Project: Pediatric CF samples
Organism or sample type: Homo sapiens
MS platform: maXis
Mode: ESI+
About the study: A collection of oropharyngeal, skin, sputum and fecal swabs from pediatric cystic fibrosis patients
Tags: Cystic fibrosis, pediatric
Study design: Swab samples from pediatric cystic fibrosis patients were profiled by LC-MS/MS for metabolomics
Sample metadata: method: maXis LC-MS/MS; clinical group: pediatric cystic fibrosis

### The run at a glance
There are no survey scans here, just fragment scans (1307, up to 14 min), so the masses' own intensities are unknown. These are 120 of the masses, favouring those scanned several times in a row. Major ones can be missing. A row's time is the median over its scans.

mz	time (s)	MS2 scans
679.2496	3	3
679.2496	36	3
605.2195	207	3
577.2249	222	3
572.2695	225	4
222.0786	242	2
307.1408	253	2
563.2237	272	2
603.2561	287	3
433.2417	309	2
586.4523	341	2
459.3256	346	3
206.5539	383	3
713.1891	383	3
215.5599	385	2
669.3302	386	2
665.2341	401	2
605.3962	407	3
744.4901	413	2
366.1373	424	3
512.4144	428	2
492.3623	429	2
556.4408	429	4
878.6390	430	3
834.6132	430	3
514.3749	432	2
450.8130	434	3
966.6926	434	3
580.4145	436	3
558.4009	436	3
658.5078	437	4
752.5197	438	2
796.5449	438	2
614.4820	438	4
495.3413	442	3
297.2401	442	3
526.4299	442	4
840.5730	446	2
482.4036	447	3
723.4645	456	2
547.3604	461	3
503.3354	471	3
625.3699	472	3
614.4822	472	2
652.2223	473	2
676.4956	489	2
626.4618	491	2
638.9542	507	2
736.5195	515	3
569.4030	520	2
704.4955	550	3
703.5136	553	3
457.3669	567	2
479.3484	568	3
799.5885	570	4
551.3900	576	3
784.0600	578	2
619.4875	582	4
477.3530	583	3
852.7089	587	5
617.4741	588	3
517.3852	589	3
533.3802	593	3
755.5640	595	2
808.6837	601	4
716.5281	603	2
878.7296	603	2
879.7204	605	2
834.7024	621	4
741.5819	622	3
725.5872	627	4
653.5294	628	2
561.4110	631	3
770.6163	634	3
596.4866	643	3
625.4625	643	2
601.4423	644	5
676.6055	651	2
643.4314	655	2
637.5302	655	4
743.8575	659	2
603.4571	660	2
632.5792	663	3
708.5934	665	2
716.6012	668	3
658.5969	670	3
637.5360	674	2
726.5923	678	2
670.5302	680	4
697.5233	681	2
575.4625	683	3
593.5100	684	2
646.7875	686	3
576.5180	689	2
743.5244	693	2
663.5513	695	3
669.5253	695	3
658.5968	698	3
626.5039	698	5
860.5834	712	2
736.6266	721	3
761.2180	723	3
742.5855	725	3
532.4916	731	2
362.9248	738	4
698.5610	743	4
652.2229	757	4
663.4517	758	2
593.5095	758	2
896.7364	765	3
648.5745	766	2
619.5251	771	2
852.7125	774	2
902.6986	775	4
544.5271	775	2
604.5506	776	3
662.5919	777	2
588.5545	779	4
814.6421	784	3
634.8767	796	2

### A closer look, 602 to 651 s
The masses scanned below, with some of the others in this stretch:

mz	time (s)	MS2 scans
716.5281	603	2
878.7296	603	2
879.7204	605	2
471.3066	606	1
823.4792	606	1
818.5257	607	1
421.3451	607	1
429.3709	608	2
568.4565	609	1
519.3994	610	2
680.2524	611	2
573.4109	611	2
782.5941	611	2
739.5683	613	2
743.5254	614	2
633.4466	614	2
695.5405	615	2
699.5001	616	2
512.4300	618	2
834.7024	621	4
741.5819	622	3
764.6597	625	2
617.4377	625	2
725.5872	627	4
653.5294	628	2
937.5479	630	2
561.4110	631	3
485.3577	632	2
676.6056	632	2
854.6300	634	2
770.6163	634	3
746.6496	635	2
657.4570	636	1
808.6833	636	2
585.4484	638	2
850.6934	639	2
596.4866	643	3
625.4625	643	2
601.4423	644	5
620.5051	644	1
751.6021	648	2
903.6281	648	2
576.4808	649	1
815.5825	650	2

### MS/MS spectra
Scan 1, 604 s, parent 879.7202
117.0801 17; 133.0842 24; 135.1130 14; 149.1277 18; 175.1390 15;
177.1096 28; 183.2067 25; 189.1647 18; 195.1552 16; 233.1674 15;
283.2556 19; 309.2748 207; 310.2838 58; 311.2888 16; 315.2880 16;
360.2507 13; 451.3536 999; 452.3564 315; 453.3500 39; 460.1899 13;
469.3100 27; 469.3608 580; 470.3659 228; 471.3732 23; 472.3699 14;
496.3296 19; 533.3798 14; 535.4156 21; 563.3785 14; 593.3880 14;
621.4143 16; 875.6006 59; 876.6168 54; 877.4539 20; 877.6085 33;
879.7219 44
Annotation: Best ion formula, uncertain: C58H96NaO4+.
Assigned peaks: 309.2748 = C18H38NaO2+; 879.7219 = precursor

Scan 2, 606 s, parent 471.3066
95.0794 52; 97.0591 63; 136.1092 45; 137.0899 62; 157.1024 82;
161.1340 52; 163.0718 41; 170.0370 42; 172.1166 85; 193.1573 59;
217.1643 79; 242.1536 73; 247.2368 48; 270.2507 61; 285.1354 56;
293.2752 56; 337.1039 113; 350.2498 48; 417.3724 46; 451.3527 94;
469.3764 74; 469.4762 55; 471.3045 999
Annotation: Composition C27H44NaO5+; not identified further. This ion alone may not settle the call.

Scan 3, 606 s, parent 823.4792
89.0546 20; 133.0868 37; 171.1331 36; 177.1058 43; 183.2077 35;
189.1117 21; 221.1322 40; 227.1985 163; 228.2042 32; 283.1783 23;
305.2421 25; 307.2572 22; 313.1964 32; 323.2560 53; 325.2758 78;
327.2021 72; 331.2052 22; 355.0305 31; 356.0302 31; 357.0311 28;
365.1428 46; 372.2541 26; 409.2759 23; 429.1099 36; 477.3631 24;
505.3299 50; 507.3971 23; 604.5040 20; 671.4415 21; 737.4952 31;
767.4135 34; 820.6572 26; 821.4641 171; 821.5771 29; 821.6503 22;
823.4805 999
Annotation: Best ion formula, uncertain: C42H72NaO14+. This scan alone may not settle the call.

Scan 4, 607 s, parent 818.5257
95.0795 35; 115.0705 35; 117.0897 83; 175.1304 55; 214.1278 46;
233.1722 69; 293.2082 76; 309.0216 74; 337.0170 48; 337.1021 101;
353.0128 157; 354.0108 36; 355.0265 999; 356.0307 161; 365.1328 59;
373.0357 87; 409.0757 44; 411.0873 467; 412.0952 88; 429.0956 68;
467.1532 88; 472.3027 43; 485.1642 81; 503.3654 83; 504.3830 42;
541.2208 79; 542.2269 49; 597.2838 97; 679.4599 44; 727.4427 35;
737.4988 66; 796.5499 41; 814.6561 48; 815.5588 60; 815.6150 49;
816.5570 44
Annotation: Best ion formula, uncertain: C42H76NO14+. This ion alone may not settle the call.

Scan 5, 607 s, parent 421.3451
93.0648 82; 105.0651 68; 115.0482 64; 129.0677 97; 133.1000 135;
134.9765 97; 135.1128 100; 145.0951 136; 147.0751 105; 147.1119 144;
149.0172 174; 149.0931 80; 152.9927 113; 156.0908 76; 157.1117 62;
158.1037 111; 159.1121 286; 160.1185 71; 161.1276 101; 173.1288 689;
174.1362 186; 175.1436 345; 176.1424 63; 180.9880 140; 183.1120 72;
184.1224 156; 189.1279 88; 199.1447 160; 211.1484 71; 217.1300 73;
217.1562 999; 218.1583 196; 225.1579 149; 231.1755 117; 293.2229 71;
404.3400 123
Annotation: Best ion formula, uncertain: C30H45O+. This scan alone may not settle the call. Some main peaks are unassigned, so the spectrum may be mixed.

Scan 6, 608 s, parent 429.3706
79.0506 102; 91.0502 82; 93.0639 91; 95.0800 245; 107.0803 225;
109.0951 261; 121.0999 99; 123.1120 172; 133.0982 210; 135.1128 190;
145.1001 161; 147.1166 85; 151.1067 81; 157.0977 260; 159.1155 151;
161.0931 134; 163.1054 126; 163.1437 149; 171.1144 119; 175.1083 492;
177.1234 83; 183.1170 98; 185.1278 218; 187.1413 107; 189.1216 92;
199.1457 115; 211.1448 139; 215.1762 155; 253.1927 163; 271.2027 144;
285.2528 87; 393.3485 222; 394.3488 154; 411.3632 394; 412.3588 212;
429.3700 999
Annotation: Composition C29H49O2+; not identified further. This scan alone may not settle the call. Some main peaks are unassigned, so the spectrum may be mixed.

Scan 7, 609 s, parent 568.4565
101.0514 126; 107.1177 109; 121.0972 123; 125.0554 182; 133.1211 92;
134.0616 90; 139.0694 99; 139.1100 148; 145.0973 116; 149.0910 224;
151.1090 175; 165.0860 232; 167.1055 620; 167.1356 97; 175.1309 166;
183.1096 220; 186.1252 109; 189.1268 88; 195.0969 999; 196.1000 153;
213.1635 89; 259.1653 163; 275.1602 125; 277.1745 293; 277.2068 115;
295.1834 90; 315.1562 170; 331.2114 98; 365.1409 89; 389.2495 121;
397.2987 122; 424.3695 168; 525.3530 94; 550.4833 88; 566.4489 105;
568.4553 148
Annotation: Best ion formula, uncertain: C33H62NO6+. This scan alone may not settle the call. Some main peaks are unassigned, so the spectrum may be mixed.

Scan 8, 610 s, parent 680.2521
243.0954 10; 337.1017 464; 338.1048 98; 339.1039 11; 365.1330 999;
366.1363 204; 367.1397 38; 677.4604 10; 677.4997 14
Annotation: Formula candidates: C30H43NNaO15+ 0.16.

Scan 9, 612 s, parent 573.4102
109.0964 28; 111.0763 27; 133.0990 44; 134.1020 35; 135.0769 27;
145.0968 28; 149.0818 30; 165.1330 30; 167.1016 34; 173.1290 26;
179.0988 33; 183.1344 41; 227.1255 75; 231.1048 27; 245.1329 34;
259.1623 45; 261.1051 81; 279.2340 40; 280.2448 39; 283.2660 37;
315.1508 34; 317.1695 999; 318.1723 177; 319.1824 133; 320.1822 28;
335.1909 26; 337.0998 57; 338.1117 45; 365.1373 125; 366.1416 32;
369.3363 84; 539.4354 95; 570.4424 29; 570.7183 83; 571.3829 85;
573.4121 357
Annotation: Best ion formula, uncertain: C33H58NaO6+.

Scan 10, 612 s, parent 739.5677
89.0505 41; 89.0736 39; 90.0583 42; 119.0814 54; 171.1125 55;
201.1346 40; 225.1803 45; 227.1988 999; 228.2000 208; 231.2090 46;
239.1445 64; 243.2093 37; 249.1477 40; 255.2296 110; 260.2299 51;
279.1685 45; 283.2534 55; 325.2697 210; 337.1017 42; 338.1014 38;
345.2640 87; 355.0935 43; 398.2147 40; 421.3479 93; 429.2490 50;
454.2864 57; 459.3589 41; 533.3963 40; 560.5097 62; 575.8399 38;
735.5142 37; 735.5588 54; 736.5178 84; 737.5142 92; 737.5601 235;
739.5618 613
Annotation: By mass alone: 171.1125 C8H15N2O2+, 119.0814 C4H11N2O2+.

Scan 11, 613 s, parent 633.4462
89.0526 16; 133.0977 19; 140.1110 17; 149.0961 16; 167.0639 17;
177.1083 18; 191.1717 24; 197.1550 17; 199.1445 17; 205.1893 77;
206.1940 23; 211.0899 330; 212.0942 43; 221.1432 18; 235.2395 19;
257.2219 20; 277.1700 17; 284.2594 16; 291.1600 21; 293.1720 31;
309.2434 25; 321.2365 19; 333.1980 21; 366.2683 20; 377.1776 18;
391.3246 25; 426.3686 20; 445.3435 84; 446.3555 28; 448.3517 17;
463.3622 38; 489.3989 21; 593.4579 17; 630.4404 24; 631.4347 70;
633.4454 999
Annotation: Best ion formula, uncertain: C39H62NaO5+. This ion alone may not settle the call.

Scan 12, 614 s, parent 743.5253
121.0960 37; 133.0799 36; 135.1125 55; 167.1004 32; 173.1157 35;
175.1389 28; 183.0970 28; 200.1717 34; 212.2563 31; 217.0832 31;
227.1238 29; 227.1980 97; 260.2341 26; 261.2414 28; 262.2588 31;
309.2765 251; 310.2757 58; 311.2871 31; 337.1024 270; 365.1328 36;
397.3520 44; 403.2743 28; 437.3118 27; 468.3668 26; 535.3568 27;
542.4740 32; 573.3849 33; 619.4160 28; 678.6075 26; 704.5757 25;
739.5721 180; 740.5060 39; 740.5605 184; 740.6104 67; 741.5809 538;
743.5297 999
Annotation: By mass alone: 135.1125 C5H15N2O2+, 121.0960 C4H13N2O2+.

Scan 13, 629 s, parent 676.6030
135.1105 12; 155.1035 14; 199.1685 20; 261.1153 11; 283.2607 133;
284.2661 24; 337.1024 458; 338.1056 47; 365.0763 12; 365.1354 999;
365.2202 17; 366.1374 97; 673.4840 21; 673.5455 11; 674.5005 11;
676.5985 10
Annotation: Best ion formula, uncertain: C39H82NO7+.

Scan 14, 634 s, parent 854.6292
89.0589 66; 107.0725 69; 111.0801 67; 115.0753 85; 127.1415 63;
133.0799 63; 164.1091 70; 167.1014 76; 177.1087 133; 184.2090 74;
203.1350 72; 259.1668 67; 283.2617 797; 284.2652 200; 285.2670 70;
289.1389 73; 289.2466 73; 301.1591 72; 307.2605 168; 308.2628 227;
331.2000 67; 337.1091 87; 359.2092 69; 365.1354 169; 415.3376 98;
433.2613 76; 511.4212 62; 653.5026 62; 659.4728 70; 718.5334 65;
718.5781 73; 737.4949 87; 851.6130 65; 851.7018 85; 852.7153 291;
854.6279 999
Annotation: By mass alone: 115.0753 C6H11O2+, 111.0801 C7H11O+, 89.0589 C4H9O2+.

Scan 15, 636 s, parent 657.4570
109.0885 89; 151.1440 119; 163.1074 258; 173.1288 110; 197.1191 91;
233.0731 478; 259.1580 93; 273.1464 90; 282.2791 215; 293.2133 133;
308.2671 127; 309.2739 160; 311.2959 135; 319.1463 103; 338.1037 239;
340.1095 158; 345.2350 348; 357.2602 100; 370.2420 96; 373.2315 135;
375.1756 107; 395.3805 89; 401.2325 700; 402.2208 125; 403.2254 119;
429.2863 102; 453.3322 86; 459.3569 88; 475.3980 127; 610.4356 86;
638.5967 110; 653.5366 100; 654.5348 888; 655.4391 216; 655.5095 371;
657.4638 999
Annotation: By mass alone: 163.1074 C6H15N2O3+.

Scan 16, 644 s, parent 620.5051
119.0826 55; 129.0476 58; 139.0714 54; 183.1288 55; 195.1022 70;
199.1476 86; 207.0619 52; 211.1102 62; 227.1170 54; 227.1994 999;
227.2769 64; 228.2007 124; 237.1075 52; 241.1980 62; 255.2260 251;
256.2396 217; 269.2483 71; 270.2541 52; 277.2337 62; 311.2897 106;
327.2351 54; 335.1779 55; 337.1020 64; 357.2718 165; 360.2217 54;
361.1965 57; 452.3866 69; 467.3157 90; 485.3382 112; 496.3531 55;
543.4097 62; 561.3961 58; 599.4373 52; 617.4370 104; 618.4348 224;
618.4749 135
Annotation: Composition C34H70NO8+; not identified further. This scan alone may not settle the call.

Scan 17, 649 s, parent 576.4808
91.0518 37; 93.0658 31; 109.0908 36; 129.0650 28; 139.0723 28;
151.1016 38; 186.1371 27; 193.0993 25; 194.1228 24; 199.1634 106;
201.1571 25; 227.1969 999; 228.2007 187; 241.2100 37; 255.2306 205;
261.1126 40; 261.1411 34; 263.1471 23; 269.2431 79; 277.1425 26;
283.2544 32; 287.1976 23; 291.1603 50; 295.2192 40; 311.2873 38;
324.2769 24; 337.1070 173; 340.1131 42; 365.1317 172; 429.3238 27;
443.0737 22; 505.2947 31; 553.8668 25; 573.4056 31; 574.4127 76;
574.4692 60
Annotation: Best ion formula, uncertain: C32H66NO7+. Some main peaks are unassigned, so the spectrum may be mixed.

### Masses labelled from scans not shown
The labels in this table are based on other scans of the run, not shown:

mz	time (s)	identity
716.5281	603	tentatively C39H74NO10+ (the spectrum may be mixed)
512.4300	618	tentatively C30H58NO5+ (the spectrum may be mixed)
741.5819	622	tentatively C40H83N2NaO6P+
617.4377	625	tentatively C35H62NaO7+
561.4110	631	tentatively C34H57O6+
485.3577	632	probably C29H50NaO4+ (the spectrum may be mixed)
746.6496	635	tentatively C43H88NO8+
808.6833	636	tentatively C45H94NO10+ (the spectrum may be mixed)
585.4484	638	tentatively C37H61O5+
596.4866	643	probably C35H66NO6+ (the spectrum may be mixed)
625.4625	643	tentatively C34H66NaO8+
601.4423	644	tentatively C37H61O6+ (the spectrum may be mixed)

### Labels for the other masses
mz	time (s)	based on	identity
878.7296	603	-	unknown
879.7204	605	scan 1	tentatively C58H96NaO4+
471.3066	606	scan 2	probably C27H44NaO5+
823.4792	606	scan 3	tentatively C42H72NaO14+
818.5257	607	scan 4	tentatively C42H76NO14+
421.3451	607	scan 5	tentatively C30H45O+ (the spectrum may be mixed)
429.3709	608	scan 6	probably C29H49O2+ (the spectrum may be mixed)
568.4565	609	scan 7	tentatively C33H62NO6+ (the spectrum may be mixed)
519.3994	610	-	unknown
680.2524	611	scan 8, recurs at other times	unknown (perhaps background, or a peak's tail)
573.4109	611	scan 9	tentatively C33H58NaO6+
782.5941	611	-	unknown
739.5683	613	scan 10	unknown
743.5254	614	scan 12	unknown
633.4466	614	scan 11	tentatively C39H62NaO5+
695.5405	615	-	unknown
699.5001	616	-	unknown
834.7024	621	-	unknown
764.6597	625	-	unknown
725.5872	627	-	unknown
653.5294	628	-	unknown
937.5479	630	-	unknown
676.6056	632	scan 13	tentatively C39H82NO7+
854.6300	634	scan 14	unknown
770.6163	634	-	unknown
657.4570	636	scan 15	unknown
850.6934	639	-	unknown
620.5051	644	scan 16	probably C34H70NO8+
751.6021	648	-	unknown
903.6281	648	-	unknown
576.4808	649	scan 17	tentatively C32H66NO7+ (the spectrum may be mixed)
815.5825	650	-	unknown